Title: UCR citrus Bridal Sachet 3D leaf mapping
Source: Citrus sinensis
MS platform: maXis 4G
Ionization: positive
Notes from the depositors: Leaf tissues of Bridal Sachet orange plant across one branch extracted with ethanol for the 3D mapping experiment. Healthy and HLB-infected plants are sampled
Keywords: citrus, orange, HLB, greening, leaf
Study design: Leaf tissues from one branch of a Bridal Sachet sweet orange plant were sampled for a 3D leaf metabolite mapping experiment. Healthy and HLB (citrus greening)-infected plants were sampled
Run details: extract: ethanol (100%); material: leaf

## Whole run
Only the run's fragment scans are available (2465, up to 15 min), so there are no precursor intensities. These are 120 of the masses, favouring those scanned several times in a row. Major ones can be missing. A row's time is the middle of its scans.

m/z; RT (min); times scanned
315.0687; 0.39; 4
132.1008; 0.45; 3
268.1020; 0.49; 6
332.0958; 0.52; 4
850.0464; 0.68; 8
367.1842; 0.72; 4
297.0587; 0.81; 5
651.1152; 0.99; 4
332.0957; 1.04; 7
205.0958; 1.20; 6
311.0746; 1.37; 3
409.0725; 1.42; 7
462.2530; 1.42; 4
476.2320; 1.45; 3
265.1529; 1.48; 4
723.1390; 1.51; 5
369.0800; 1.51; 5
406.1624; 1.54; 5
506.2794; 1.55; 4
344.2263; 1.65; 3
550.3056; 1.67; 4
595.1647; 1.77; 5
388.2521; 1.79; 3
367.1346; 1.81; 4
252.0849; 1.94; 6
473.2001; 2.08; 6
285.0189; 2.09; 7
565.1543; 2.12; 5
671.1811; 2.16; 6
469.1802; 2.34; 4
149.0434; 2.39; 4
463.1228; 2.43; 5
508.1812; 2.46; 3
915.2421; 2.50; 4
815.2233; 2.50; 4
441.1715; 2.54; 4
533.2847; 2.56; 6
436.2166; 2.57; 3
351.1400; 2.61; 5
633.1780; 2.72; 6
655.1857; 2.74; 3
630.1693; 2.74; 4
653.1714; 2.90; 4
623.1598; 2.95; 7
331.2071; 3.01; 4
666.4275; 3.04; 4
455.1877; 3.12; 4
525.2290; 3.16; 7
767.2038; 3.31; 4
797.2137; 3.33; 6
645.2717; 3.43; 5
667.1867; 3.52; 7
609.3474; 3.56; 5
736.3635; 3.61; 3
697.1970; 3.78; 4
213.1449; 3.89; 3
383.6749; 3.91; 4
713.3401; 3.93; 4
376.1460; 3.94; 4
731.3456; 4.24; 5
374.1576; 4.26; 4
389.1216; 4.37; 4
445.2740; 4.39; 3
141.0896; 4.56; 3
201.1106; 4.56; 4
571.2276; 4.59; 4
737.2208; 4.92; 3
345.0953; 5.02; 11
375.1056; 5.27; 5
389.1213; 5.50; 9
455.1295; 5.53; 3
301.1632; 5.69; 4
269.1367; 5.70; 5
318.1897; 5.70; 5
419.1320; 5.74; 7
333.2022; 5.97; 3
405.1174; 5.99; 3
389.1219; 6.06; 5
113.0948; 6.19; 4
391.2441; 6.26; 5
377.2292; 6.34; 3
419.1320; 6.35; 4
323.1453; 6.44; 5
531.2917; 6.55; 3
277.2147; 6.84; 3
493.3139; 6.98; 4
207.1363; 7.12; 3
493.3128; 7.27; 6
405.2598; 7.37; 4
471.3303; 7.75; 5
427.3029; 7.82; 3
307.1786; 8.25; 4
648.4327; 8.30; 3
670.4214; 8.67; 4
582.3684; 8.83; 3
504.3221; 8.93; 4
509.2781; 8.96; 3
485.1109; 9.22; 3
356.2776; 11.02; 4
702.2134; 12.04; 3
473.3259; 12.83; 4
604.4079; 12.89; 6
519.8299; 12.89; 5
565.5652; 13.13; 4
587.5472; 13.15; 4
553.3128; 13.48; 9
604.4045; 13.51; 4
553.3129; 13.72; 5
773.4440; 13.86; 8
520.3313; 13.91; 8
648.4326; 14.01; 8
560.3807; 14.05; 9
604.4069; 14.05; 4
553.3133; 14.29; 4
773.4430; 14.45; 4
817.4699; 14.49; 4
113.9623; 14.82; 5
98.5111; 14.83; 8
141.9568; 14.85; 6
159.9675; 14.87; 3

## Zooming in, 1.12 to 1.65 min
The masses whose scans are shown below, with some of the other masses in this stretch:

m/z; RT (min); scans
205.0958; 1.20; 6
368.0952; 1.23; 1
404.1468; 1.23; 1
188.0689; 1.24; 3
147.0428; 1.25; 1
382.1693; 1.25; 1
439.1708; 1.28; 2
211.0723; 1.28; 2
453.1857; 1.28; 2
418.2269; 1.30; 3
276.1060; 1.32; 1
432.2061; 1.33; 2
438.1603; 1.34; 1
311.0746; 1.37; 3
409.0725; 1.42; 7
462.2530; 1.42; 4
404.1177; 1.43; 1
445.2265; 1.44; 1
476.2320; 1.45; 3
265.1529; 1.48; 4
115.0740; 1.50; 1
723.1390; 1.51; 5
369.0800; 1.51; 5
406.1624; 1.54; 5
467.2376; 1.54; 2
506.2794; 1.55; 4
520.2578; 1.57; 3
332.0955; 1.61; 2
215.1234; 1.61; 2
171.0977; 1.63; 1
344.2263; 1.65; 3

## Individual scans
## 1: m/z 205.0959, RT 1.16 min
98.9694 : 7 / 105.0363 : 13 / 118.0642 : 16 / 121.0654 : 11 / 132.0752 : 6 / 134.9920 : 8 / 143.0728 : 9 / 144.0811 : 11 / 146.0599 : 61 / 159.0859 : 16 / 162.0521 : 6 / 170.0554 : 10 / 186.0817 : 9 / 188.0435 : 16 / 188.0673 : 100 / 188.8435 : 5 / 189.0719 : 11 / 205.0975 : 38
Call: The ion is C11H13N2O2+. This scan alone may not settle the call.

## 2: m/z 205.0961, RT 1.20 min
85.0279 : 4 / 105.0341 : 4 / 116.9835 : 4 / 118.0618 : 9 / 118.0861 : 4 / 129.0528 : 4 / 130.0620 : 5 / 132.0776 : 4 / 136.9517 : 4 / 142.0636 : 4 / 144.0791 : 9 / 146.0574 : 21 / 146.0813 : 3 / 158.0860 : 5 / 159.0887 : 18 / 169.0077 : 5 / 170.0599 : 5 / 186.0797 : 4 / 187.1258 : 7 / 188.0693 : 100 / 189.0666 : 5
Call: [M+H]+ of C11H12N2O2, probably Tryptophan, NC(Cc1c[nH]c2ccccc12)C(=O)O. Likely class: Indoles and derivatives. This scan alone may not settle the call.
Peaks:
m/z 189.0666 C10H9N2O2+ loss of CH4
m/z 188.0693 C11H10NO2+ loss of NH3
m/z 170.0599 C11H8NO+ loss of H2O + NH3
m/z 144.0791 C10H10N+ loss of CH3NO2
m/z 142.0636 C10H8N+ loss of CH5NO2
Ranked candidates for C11H12N2O2 [M+H]+:
Tryptophan, NC(Cc1c[nH]c2ccccc12)C(=O)O: 0.87
none of these: 0.13

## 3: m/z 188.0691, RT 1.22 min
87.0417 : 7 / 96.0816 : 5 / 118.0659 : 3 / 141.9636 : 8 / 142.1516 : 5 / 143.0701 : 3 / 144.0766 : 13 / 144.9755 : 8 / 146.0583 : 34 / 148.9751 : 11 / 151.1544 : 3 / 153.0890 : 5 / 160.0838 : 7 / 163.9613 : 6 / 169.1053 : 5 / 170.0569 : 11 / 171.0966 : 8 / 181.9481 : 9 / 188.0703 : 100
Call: Elutes with scan 2, and together they fit one molecule, C11H12N2O2, as [M+H]+ there and [M+H-NH3]+ here. The ion is then C11H10NO2+.

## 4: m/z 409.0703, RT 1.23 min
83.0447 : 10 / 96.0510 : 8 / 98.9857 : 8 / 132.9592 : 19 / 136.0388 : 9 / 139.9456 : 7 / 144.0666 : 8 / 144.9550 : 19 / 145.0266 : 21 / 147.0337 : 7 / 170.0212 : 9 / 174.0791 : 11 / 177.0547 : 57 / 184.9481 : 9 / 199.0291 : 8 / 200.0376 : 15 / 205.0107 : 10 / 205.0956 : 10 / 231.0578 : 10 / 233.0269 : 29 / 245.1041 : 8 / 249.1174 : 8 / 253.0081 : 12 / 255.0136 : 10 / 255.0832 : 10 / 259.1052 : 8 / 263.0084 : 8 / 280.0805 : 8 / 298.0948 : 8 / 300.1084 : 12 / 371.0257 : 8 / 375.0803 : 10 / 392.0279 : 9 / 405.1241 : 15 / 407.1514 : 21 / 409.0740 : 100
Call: The ion is C16H18NaO11+. This scan alone may not settle the call.

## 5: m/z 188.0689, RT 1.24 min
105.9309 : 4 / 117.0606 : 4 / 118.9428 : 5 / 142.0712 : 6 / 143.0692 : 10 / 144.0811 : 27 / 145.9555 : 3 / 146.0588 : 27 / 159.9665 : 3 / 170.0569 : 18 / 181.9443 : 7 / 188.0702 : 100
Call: Appears at about the same time as scan 2, and the two masses fit one molecule, C11H12N2O2, as [M+H]+ there and [M+H-NH3]+ here. So this ion is probably C11H10NO2+.

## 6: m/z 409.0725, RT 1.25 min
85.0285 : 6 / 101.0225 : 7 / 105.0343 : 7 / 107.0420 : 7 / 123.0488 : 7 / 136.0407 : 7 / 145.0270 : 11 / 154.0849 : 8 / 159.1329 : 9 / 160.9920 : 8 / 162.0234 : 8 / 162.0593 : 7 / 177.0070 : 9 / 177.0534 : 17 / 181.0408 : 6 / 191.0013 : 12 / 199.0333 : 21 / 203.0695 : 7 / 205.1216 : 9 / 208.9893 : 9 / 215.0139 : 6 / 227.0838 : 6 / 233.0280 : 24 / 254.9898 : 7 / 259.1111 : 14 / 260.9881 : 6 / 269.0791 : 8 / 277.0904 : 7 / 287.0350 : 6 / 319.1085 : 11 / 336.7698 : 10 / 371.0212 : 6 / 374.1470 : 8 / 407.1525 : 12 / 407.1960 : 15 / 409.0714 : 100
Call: The ion is C16H18NaO11+. This scan alone may not settle the call.

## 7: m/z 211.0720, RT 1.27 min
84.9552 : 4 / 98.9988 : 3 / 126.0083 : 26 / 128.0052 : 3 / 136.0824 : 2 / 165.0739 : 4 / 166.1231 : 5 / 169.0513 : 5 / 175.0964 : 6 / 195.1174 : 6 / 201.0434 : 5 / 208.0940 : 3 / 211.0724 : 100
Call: Candidate ion formulas, none certain: C7H16O5P+ 0.08.

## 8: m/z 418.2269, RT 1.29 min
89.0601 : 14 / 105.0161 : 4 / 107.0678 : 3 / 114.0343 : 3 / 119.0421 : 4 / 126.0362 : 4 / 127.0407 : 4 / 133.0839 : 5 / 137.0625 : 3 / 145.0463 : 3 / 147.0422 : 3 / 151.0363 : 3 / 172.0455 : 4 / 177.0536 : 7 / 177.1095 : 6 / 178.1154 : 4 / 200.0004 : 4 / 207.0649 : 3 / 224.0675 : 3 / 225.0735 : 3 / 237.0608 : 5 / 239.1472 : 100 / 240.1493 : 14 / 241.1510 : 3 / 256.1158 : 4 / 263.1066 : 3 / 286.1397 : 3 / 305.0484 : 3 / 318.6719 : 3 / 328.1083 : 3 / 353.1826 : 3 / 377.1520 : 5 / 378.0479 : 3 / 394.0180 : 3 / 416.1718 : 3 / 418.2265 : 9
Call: Ion C16H36NO11+, likely [M+NH4]+ of C16H32O11; structure open. Likely class: Organooxygen compounds. This scan alone may not settle the call.
Peaks:
m/z 418.2265 C16H36NO11+ (precursor)
m/z 239.1472 C10H23O6+ loss of C6H13NO5
m/z 177.0536 C10H9O3+
m/z 172.0455 C3H10NO7+
m/z 133.0839 C6H13O3+
m/z 89.0601 C4H9O2+
Ranked candidates for C16H32O11 [M+NH4]+:
OCCOCCOCCOCCOCCOC1OC(CO)C(O)C(O)C1O (in silico): 0.18
none of these: 0.82

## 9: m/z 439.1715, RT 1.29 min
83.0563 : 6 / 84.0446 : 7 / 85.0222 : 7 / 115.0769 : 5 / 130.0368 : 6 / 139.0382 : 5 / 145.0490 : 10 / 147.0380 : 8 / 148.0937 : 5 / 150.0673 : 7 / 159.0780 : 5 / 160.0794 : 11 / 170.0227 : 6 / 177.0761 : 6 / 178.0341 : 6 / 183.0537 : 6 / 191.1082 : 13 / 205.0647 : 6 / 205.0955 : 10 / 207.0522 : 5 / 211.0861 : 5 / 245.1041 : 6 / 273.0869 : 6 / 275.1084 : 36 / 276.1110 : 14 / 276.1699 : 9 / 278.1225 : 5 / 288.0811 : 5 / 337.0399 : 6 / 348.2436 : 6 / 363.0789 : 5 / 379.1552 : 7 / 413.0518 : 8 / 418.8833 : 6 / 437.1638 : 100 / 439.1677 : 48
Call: The ion is C20H27N2O9+. This scan alone may not settle the call.

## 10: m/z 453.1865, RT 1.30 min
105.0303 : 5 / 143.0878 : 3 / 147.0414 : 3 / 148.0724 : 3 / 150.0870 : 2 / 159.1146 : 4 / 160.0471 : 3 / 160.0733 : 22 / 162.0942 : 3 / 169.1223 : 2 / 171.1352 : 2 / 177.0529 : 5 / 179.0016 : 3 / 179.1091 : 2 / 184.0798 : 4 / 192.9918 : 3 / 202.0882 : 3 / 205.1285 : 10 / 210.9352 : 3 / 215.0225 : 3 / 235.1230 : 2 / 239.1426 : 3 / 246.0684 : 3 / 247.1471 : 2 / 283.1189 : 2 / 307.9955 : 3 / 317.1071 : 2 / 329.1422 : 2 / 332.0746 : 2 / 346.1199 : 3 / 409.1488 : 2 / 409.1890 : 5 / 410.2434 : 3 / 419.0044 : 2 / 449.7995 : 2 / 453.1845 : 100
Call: Ion C21H29N2O9+, likely [M+H]+ of C21H28N2O9; structure open. This scan alone may not settle the call.
Peaks:
m/z 453.1845 C21H29N2O9+ (precursor)
m/z 409.1488 C20H25O9+ loss of CH4N2
m/z 247.1471 C19H19+
m/z 239.1426 C17H19O+
m/z 235.1230 C16H15N2+
m/z 184.0798 C5H14NO6+
m/z 177.0529 C10H9O3+
m/z 169.1223 C10H17O2+
m/z 105.0303 C2H5N2O3+
Ranked candidates for C21H28N2O9 [M+H]+:
CN(C)CCc1c[nH]c2ccc(OC3OC(COC(=O)CC(=O)O)C(O)C(O)C3O)cc12 (in silico): 0.10
CN(C)CCc1c[nH]c2cccc(OC3OC(COC(=O)CC(=O)O)C(O)C(O)C3O)c12 (in silico): 0.05
none of these: 0.85

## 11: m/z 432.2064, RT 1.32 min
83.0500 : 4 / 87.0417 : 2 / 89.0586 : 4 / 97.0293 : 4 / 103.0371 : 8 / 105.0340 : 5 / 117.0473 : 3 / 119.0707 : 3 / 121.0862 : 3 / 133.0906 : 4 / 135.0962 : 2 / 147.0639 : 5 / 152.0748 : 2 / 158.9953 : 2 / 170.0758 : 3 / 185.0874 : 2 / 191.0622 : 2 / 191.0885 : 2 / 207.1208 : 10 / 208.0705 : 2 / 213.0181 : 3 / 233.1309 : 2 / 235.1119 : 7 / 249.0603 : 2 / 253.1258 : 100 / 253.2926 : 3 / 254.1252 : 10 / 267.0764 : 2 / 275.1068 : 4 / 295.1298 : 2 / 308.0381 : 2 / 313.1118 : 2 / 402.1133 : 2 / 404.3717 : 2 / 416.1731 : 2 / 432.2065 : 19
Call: Ion C16H34NO12+, likely [M+NH4]+ of C16H30O12; structure open.
Peaks:
m/z 432.2065 C16H34NO12+ (precursor)
m/z 253.1258 C10H21O7+ loss of C6H13NO5
m/z 207.1208 C9H19O5+
m/z 147.0639 C6H11O4+
m/z 105.0340 C7H5O+
m/z 103.0371 C4H7O3+

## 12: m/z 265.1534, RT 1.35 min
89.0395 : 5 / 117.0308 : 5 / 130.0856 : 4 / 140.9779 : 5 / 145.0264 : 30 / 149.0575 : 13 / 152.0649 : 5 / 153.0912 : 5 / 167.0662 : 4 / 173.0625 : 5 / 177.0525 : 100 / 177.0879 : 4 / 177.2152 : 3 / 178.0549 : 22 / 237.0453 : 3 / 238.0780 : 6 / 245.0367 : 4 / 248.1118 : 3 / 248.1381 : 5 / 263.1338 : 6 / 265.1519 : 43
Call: [M+H]+ of C14H20N2O3; a weak lead is Feruloylputrescine, COc1cc(C=CC(=O)NCCCCN)ccc1O or something close to it. This scan alone may not settle the call.
Peaks:
m/z 265.1519 C14H21N2O3+ (precursor)
m/z 177.0525 C10H9O3+ loss of C4H12N2
m/z 153.0912 C9H13O2+ loss of C5H8N2O
m/z 145.0264 C9H5O2+
m/z 130.0856 C6H12NO2+ loss of C8H9NO
m/z 89.0395 C7H5+ loss of C7H16N2O3
Ranked candidates for C14H20N2O3 [M+H]+:
Feruloylputrescine, COc1cc(C=CC(=O)NCCCCN)ccc1O: 0.34
COc1ccc(C=CC(=O)NCCCCN)cc1O: 0.05
none of these: 0.61

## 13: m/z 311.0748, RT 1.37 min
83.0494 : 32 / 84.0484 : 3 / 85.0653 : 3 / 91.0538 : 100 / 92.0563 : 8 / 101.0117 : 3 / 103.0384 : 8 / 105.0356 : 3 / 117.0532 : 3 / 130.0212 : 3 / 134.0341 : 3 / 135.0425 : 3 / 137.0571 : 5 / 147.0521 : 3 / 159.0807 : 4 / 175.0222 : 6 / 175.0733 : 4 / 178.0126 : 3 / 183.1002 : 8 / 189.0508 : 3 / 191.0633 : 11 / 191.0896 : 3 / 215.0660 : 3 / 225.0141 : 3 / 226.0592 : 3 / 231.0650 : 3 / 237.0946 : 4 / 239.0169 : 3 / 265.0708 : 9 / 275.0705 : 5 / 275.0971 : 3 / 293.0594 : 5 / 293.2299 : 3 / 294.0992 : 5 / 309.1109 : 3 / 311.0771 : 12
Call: Best ion formula, uncertain: C14H15O8+. This scan alone may not settle the call.
Peaks:
m/z 311.0771 C14H15O8+ (precursor)
m/z 265.0708 C13H13O6+ loss of CH2O2
m/z 175.0222 C6H7O6+ loss of C8H8O2
m/z 159.0807 C11H11O+ loss of C3H4O7
m/z 103.0384 C4H7O3+
m/z 91.0538 C7H7+
m/z 83.0494 C5H7O+

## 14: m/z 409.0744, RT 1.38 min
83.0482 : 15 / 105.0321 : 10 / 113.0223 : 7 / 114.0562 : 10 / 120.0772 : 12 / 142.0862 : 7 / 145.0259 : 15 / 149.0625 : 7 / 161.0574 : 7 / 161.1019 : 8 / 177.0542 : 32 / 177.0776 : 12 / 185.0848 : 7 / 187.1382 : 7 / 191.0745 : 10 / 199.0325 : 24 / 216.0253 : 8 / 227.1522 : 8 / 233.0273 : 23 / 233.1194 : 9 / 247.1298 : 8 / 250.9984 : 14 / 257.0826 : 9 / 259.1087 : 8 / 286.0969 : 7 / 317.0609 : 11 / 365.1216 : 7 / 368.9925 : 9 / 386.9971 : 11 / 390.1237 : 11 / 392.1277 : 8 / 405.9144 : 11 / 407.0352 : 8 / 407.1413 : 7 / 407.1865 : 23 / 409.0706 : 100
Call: Best ion formula, uncertain: C16H18NaO11+. This scan alone may not settle the call.

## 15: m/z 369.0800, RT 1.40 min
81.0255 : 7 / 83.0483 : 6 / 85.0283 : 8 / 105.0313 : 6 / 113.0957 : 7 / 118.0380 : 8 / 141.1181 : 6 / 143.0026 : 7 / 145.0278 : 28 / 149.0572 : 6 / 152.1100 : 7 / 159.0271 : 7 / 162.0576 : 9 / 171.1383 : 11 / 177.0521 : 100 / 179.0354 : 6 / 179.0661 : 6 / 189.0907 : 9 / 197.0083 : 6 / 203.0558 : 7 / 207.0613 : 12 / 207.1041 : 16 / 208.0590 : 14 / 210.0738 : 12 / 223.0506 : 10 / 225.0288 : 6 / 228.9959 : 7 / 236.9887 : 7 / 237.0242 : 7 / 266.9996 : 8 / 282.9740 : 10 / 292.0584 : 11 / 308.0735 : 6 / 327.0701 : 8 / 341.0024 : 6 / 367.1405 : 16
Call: Best ion formula, uncertain: C16H17O10+. This scan alone may not settle the call. Much of the strong signal is not assigned to this ion.

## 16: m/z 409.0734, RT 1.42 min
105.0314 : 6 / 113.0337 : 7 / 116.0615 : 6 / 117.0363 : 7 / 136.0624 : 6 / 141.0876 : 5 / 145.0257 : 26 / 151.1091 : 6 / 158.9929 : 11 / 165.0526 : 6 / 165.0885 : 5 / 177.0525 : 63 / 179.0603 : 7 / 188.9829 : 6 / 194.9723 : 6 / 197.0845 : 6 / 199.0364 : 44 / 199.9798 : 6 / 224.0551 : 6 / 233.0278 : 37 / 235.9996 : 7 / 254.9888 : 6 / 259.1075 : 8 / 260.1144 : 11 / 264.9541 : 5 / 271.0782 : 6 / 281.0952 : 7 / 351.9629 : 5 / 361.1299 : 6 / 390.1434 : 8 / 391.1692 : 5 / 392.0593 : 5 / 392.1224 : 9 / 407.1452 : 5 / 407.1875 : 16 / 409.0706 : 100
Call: Best ion formula, uncertain: C16H18NaO11+.
Peaks:
m/z 409.0706 C16H18NaO11+ (precursor)
m/z 165.0885 C8H14NaO2+
m/z 158.9929 C5H3O6+
m/z 145.0257 C7H6NaO2+
m/z 105.0314 C5H6NaO+
Ranked candidates for C16H18O11 [M+Na]+:
O-Feruloylgalactaric acid, COc1cc(C=CC(=O)OC(C(=O)O)C(O)C(O)C(O)C(=O)O)ccc1O: 0.21
none of these: 0.79

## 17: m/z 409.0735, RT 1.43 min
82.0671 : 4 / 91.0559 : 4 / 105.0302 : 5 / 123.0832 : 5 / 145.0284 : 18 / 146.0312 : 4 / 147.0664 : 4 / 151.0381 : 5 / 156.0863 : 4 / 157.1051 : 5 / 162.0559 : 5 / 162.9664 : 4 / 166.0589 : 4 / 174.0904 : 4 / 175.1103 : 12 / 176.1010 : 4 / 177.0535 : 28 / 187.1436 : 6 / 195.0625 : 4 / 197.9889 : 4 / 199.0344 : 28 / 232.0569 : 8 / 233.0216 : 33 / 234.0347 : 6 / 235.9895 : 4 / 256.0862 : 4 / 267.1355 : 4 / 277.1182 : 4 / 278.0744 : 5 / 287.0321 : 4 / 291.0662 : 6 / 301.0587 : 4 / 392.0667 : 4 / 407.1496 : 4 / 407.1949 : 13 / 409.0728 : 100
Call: [M+Na]+ of C16H18O11; a weak lead is O-Feruloylgalactaric acid, COc1cc(C=CC(=O)OC(C(=O)O)C(O)C(O)C(O)C(=O)O)ccc1O or something close to it.
Peaks:
m/z 409.0728 C16H18NaO11+ (precursor)
m/z 199.0344 C10H8NaO3+
m/z 195.0625 C8H12NaO4+
m/z 177.0535 C10H9O3+
m/z 151.0381 C8H7O3+
m/z 145.0284 C9H5O2+
m/z 105.0302 C5H6NaO+
Ranked candidates for C16H18O11 [M+Na]+:
O-Feruloylgalactaric acid, COc1cc(C=CC(=O)OC(C(=O)O)C(O)C(O)C(O)C(=O)O)ccc1O: 0.21
none of these: 0.79

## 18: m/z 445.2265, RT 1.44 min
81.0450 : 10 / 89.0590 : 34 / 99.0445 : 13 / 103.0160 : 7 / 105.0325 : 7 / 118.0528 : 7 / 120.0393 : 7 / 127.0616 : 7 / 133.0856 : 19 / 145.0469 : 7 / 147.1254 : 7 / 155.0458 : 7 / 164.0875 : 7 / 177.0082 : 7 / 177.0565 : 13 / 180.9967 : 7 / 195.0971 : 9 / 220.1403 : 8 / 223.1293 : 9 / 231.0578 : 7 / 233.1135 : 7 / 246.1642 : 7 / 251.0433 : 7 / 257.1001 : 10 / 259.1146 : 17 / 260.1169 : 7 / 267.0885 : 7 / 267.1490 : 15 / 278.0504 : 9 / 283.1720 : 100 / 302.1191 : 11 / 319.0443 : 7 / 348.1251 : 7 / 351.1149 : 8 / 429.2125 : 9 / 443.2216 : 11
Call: The ion is C18H37O12+. Another ion of the same compound would help confirm this.
Peaks:
m/z 283.1720 C12H27O7+ loss of C6H10O5
m/z 180.9967 C4H5O8+
m/z 133.0856 C6H13O3+
m/z 105.0325 C7H5O+
m/z 99.0445 C5H7O2+
m/z 89.0590 C4H9O2+

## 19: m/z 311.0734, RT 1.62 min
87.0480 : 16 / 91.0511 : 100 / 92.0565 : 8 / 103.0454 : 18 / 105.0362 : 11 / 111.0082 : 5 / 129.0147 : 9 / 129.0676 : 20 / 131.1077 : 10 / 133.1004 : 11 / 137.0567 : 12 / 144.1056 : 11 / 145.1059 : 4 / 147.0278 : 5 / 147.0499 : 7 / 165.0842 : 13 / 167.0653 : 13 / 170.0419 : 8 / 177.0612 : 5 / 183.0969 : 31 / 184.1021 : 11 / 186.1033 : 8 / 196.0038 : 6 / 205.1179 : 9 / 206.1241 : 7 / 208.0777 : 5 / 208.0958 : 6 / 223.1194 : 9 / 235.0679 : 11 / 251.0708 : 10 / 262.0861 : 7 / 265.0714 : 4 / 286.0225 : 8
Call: Best ion formula, uncertain: C14H15O8+. This scan alone may not settle the call. Much of the strong signal is not assigned to this ion.

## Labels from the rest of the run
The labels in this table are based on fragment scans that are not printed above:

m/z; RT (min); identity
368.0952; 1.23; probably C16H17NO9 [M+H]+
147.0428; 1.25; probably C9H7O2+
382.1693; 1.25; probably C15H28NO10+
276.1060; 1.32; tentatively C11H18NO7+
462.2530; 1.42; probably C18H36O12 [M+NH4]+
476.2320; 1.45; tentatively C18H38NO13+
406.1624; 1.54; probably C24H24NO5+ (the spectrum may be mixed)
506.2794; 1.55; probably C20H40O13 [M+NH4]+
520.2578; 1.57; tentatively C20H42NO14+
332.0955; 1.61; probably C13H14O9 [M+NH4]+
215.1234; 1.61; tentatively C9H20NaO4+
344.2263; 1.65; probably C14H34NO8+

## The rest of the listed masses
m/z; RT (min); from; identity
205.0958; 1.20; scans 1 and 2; likely Tryptophan, C11H12N2O2 [M+H]+
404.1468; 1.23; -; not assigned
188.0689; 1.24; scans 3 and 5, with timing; probably [M+H-NH3]+ of the molecule that gives 205.0958 (likely Tryptophan)
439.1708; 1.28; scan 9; probably C20H27N2O9+
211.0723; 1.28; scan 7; not assigned
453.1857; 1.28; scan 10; probably C21H28N2O9 [M+H]+
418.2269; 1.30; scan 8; probably C16H32O11 [M+NH4]+
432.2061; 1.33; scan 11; probably C16H30O12 [M+NH4]+
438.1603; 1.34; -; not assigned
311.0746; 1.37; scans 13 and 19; tentatively C14H15O8+
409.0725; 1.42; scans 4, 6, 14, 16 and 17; tentatively O-Feruloylgalactaric acid or an isomer, C16H18O11 [M+Na]+
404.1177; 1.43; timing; probably [M+NH4]+ of the molecule that gives 409.0725 (tentatively O-Feruloylgalactaric acid or an isomer)
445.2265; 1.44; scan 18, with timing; probably [M+H]+ of the molecule that gives 462.2530 (C18H36O12)
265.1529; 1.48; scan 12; tentatively Feruloylputrescine or an isomer, C14H20N2O3 [M+H]+
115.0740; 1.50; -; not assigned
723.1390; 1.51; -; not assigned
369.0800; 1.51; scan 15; tentatively C16H17O10+ (the spectrum may be mixed)
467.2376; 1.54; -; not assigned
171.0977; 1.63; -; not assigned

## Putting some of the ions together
- At 1.20 min, 2 masses probably come from one molecule, likely Tryptophan (C11H12N2O2): 205.0958 [M+H]+ and 188.0689 [M+H-NH3]+.
- At 1.42 min, 2 masses probably come from one molecule, tentatively O-Feruloylgalactaric acid or an isomer (C16H18O11): 409.0725 [M+Na]+ and 404.1177 [M+NH4]+.
- At 1.42 min, 2 masses probably come from one molecule, C18H36O12: 462.2530 [M+NH4]+ and 445.2265 [M+H]+.